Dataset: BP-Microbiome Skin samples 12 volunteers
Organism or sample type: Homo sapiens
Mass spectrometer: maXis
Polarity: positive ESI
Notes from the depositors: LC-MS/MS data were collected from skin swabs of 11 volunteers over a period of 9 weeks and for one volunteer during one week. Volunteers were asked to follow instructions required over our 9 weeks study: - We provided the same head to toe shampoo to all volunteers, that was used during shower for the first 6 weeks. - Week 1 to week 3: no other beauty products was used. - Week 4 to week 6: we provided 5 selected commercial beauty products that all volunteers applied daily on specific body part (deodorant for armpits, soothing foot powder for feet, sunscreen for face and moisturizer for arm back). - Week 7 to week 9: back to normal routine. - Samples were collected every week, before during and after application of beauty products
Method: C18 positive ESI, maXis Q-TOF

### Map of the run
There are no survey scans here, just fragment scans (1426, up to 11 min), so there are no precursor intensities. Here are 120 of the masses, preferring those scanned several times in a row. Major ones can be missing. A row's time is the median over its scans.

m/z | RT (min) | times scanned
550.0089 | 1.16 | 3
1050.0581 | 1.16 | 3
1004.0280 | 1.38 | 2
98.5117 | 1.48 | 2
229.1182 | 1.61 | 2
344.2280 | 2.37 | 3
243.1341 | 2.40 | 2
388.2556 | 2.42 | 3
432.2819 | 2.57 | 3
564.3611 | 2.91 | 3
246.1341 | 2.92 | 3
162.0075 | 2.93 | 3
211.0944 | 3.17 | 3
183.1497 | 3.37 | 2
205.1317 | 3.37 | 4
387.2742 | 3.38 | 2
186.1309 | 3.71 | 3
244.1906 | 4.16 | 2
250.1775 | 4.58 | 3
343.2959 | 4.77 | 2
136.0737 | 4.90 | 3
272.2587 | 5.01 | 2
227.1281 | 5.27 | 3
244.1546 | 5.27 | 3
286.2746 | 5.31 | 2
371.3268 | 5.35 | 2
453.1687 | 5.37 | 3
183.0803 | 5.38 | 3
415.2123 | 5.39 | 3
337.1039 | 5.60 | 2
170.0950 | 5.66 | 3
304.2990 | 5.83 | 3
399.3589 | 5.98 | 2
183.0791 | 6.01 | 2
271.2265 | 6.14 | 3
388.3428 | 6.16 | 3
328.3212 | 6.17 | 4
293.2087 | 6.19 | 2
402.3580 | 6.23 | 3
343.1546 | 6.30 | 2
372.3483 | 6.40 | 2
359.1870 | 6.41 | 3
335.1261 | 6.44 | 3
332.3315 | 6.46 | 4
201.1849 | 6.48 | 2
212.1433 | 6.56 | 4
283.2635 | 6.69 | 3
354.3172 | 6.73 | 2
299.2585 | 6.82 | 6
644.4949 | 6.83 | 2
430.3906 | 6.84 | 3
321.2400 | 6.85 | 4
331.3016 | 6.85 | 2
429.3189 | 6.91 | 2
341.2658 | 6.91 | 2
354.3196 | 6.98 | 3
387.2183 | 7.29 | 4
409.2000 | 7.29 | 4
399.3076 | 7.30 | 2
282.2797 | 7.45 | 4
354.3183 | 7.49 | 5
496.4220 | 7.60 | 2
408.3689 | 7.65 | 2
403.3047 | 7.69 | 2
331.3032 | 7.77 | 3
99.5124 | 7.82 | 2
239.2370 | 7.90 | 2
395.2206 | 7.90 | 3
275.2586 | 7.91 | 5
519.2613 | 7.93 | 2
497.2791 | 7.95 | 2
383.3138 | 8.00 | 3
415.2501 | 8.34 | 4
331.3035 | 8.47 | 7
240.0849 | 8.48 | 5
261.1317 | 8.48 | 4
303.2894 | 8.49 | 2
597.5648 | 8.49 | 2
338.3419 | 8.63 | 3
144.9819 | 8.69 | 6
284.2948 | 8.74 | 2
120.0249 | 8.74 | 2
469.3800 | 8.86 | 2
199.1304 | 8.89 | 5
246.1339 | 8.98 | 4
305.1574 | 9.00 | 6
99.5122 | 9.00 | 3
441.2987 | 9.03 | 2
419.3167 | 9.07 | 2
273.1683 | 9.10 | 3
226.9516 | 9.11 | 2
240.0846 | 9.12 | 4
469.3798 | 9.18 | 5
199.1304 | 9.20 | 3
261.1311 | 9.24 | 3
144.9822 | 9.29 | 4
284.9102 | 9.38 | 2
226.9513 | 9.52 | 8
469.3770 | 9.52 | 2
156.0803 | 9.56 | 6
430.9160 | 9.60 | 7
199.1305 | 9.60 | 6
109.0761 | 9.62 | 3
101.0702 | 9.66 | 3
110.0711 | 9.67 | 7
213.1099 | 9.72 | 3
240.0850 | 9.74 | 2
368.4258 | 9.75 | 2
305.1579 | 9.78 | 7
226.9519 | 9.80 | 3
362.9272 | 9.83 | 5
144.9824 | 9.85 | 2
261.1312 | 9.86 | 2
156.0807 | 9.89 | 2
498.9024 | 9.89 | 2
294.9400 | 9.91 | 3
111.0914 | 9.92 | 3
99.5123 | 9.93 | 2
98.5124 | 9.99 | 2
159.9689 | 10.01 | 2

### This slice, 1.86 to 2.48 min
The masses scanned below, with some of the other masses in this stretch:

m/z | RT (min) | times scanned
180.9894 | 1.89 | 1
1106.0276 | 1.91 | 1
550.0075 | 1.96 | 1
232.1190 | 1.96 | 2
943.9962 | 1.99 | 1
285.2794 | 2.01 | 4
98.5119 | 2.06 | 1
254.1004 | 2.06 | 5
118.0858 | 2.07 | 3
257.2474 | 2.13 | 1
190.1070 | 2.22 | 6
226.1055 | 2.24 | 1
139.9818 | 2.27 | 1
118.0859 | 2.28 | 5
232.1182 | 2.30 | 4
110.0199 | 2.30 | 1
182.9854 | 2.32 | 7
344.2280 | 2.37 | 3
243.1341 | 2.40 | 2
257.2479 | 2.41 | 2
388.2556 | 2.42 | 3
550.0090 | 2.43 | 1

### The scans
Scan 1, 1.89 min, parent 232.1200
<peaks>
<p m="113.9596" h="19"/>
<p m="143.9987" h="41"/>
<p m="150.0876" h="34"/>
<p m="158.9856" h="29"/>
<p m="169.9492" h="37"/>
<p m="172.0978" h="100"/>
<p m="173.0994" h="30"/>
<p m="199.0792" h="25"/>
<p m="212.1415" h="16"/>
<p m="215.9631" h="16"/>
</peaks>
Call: Ion formula probably C10H18NO5+. A better scan would help confirm this. Much of the strong signal is not assigned to this ion.

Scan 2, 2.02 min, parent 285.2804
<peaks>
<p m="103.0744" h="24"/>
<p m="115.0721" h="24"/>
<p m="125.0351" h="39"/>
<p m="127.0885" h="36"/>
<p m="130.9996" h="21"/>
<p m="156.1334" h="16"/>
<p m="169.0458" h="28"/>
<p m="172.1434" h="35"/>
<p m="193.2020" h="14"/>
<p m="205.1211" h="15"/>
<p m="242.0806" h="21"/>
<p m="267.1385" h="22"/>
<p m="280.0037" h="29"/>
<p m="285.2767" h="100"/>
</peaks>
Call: Ion formula probably C18H37O2+. A better scan would help confirm this. Much of the strong signal is not assigned to this ion.

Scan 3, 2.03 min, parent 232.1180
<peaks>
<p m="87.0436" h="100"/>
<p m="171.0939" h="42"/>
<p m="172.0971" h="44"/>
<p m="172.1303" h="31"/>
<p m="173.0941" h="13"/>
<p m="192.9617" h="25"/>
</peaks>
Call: Ion formula probably C10H18NO5+.
Peak assignments:
  172.0971 C8H14NO3+ (C2H4O2 lost)
  87.0436 C4H7O2+ (C6H11NO3 lost)
Ranked candidates for C10H17NO5 [M+H]+:
  2-[acetyl(2-acetyloxyethyl)amino]ethyl acetate, CC(=O)OCCN(CCOC(C)=O)C(C)=O: 0.39
  not listed: 0.61

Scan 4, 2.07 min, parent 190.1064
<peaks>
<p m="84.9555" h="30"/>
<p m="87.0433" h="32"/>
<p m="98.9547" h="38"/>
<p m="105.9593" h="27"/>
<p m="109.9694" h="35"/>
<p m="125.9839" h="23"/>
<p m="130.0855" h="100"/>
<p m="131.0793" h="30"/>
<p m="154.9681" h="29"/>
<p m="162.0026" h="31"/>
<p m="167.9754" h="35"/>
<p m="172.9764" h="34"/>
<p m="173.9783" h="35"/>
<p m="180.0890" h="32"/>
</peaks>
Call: Ion formula probably C8H16NO4+. A better scan would help confirm this. Much of the strong signal is not assigned to this ion.

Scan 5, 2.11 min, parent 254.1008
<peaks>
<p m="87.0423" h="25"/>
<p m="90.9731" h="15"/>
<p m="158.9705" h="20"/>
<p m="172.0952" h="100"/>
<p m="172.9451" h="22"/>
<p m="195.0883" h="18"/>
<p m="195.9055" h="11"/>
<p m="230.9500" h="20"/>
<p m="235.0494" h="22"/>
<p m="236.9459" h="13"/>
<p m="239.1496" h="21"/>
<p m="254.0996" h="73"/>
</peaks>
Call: Ion formula probably C12H16NO5+. A better scan would help confirm this.

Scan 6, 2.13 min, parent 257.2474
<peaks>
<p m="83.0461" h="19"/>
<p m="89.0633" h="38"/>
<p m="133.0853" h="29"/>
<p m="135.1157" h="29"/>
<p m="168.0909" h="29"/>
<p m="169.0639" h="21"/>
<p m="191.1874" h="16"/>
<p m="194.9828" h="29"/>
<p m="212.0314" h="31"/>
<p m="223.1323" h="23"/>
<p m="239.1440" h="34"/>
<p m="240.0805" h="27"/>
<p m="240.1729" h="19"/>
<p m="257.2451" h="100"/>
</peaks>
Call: Ion formula probably C16H33O2+. A better scan would help confirm this. Much of the strong signal is not assigned to this ion.

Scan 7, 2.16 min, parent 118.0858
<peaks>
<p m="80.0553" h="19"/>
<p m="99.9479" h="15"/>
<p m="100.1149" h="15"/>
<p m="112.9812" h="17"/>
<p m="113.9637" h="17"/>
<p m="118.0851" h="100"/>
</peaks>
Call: Ion formula C5H12NO2+; adduct and structure open. A better scan would help confirm this.

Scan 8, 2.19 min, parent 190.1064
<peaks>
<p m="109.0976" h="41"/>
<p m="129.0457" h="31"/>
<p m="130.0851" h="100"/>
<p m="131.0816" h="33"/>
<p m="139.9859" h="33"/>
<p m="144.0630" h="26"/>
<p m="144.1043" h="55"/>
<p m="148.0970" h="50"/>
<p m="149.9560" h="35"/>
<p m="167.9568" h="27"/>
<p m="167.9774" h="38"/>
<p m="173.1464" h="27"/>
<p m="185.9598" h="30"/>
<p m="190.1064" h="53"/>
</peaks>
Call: Ion formula probably C8H16NO4+. Much of the strong signal is not assigned to this ion.

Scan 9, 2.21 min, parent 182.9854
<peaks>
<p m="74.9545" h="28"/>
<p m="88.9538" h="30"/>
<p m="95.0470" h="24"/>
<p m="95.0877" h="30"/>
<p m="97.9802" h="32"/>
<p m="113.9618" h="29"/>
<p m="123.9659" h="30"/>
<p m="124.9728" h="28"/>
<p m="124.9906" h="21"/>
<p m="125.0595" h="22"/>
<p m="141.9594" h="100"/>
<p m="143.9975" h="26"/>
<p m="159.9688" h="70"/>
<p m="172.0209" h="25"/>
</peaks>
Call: Likely inorganic or metal-containing ion. A better scan would help confirm this.

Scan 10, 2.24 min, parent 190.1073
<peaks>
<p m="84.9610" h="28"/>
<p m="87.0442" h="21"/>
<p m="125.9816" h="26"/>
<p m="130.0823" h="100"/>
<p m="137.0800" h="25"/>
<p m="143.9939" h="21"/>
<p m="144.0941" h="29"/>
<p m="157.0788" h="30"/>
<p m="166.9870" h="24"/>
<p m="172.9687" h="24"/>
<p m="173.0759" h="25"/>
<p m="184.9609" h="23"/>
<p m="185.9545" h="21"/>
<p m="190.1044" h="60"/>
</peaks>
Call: Low-mass fragments fit 87.0442 C4H7O2+.

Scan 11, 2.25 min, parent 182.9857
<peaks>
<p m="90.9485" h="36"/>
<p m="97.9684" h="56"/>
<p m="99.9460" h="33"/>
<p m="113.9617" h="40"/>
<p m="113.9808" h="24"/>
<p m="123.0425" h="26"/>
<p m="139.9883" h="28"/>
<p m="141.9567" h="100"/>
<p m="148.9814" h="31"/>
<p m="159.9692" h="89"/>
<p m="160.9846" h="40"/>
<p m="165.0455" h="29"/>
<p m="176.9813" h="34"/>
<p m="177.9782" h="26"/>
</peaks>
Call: Likely inorganic or metal-containing ion. A better scan would help confirm this.

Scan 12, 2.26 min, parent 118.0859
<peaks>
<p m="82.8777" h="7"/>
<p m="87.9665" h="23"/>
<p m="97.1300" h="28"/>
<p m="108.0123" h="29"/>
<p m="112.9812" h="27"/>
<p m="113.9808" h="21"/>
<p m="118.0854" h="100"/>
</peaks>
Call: Ion formula probably C5H12NO2+.

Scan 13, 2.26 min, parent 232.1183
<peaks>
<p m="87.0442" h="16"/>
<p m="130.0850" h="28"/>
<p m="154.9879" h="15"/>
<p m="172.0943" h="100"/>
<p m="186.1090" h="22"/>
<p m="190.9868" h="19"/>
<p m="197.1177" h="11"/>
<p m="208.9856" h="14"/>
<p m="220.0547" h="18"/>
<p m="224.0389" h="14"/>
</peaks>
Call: Ion formula C10H18NO5+; adduct and structure open. Much of the strong signal is not assigned to this ion.

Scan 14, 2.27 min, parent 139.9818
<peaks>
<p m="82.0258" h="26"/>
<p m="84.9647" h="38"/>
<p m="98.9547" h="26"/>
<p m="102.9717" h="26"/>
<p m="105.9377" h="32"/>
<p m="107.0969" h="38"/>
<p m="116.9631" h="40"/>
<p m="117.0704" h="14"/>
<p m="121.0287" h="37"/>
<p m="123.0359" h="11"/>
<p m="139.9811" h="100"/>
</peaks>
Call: Likely inorganic or metal-containing ion. A better scan would help confirm this.

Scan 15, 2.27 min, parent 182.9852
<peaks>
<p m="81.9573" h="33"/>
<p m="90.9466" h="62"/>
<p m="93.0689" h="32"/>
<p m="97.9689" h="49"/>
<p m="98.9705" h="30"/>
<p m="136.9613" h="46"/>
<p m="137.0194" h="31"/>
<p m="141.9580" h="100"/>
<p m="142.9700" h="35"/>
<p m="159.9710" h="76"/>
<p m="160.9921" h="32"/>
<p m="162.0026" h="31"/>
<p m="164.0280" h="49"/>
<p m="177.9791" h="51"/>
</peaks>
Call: Likely inorganic or metal-containing ion. A better scan would help confirm this.

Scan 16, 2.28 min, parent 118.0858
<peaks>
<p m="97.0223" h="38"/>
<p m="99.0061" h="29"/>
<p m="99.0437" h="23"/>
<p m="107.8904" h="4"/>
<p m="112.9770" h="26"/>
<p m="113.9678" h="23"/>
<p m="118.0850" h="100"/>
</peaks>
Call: Ion formula probably C5H12NO2+.

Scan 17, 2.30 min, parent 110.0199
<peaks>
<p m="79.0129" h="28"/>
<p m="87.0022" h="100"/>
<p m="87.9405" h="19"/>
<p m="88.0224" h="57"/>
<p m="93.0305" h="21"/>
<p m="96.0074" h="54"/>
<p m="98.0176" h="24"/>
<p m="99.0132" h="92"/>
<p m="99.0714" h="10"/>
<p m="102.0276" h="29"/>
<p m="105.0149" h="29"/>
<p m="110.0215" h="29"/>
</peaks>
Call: Likely inorganic or metal-containing ion. A better scan would help confirm this.

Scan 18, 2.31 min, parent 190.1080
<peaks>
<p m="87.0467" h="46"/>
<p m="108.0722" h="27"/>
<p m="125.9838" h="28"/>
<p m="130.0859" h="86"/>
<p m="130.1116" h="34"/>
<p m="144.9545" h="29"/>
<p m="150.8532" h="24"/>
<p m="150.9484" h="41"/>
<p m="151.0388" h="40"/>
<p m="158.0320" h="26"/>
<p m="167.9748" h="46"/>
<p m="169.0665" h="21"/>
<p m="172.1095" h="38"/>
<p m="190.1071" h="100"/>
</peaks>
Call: Ion formula probably C8H16NO4+. A better scan would help confirm this. Much of the strong signal is not assigned to this ion.

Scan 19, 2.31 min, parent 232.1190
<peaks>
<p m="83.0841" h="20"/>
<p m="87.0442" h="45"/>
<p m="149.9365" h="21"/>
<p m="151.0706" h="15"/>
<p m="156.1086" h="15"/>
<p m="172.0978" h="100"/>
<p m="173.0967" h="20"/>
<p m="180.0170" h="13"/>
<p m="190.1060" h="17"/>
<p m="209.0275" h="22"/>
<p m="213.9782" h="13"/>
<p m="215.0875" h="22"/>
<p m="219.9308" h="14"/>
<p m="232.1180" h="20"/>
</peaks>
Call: Ion formula C10H18NO5+; adduct and structure open. A better scan would help confirm this.
Peak assignments:
  232.1180 C10H18NO5+ precursor
  190.1060 C8H16NO4+ (C2H2O lost)
  172.0978 C8H14NO3+ (C2H4O2 lost)
  87.0442 C4H7O2+ (C6H11NO3 lost)
  83.0841 C6H11+ (C4H7NO5 lost)

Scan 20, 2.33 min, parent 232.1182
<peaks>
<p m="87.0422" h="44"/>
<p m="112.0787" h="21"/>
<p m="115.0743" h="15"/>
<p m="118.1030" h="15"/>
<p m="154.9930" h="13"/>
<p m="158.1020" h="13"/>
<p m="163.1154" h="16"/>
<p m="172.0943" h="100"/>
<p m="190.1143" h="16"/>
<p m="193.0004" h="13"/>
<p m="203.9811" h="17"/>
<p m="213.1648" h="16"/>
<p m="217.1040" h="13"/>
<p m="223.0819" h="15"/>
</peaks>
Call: Ion formula C10H18NO5+; adduct and structure open. A better scan would help confirm this. Much of the strong signal is not assigned to this ion.

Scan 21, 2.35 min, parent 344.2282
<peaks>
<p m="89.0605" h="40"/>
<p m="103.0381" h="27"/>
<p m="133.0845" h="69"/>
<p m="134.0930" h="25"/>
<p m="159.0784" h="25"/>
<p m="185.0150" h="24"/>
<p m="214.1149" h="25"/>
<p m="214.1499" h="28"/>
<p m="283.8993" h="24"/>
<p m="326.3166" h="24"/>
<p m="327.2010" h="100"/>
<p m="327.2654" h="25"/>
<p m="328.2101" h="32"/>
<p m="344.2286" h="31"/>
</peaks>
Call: Ion formula C14H34NO8+; adduct and structure open. A better scan would help confirm this.

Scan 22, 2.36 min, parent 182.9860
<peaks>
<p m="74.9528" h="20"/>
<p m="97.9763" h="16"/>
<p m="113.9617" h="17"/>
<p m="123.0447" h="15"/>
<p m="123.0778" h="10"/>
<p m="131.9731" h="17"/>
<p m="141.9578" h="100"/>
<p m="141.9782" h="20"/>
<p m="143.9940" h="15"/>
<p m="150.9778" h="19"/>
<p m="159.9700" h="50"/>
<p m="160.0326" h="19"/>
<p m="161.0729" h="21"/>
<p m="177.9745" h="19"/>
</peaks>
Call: Likely inorganic or metal-containing ion. A better scan would help confirm this.

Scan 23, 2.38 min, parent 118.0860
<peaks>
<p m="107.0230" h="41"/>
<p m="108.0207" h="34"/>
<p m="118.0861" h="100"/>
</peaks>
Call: Ion formula probably C5H12NO2+. A better scan would help confirm this.

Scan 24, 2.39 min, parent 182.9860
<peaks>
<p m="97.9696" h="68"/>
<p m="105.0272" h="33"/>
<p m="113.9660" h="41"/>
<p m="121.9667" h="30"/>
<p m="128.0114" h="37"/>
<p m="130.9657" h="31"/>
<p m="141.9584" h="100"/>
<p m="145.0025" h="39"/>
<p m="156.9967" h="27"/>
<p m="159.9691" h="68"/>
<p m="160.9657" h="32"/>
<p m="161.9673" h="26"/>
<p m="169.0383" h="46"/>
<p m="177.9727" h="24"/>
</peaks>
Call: Likely inorganic or metal-containing ion. A better scan would help confirm this.

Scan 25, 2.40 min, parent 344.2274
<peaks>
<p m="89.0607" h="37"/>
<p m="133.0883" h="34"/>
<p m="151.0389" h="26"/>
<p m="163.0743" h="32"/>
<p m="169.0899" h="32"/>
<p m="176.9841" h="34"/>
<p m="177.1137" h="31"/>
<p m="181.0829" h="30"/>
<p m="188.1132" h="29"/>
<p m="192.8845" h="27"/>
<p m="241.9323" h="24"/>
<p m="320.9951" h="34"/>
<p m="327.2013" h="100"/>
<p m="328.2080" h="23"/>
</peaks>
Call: Ion formula C14H34NO8+; adduct and structure open. A better scan would help confirm this.

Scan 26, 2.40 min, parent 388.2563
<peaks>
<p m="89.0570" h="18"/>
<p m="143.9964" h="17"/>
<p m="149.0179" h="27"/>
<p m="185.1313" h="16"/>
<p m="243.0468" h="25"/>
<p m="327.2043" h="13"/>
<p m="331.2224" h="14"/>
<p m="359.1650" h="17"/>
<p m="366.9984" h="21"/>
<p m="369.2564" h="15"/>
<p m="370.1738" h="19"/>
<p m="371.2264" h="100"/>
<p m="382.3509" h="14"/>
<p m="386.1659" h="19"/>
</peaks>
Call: Ion formula probably C16H38NO9+. A better scan would help confirm this. Much of the strong signal is not assigned to this ion.

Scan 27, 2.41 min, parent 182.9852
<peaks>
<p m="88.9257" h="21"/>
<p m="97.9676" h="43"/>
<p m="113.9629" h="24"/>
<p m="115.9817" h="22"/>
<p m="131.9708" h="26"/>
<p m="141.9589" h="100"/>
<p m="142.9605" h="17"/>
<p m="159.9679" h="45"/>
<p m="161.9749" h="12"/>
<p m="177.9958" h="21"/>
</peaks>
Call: Likely inorganic or metal-containing ion.

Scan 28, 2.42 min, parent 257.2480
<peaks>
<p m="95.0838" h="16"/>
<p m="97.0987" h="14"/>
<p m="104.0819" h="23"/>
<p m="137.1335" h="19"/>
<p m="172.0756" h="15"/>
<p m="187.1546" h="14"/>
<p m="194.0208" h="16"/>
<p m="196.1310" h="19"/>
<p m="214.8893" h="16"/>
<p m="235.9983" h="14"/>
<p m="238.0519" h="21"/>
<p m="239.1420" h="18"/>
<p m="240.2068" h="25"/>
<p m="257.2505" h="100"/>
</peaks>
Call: Unassigned.

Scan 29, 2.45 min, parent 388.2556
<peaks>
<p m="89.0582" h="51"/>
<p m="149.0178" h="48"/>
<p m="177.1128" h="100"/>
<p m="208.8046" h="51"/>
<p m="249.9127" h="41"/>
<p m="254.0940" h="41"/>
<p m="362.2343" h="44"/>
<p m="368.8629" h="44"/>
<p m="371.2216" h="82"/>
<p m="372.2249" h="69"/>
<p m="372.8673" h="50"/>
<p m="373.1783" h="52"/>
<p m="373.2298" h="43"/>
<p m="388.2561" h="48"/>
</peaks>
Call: Ion formula probably C16H38NO9+. A better scan would help confirm this. Much of the strong signal is not assigned to this ion.

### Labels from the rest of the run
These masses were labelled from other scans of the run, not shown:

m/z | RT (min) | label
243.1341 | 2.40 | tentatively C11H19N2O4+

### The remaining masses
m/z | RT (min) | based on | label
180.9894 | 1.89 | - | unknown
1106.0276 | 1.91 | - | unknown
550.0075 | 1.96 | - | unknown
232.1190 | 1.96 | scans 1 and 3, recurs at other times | tentatively C10H18NO5+ (the spectrum may be mixed) (perhaps background, or a peak's tail)
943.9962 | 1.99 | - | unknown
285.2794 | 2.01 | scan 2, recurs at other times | tentatively C18H37O2+ (the spectrum may be mixed) (perhaps background, or a peak's tail)
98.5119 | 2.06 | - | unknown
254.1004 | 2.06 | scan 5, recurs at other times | tentatively C12H16NO5+ (perhaps background, or a peak's tail)
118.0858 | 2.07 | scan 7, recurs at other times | probably C5H12NO2+ (perhaps background, or a peak's tail)
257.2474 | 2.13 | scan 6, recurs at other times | tentatively C16H33O2+ (the spectrum may be mixed) (perhaps background, or a peak's tail)
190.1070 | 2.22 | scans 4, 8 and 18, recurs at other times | tentatively C8H16NO4+ (the spectrum may be mixed) (perhaps background, or a peak's tail)
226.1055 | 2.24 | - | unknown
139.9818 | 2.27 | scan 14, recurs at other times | probably an inorganic or metal-containing ion (perhaps background, or a peak's tail)
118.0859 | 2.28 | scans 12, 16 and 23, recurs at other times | tentatively C5H12NO2+ (perhaps background, or a peak's tail)
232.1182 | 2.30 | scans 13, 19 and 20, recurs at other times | probably C10H18NO5+ (the spectrum may be mixed) (perhaps background, or a peak's tail)
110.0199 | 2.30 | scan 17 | probably an inorganic or metal-containing ion
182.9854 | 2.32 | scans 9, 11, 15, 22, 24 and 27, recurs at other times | probably an inorganic or metal-containing ion (perhaps background, or a peak's tail)
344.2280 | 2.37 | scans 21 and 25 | probably C14H34NO8+, in a PEG-type series, so probably a contaminant
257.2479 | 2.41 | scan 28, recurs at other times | unknown (perhaps background, or a peak's tail)
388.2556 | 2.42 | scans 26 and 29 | tentatively C16H38NO9+ (the spectrum may be mixed), in a PEG-type series, so probably a contaminant
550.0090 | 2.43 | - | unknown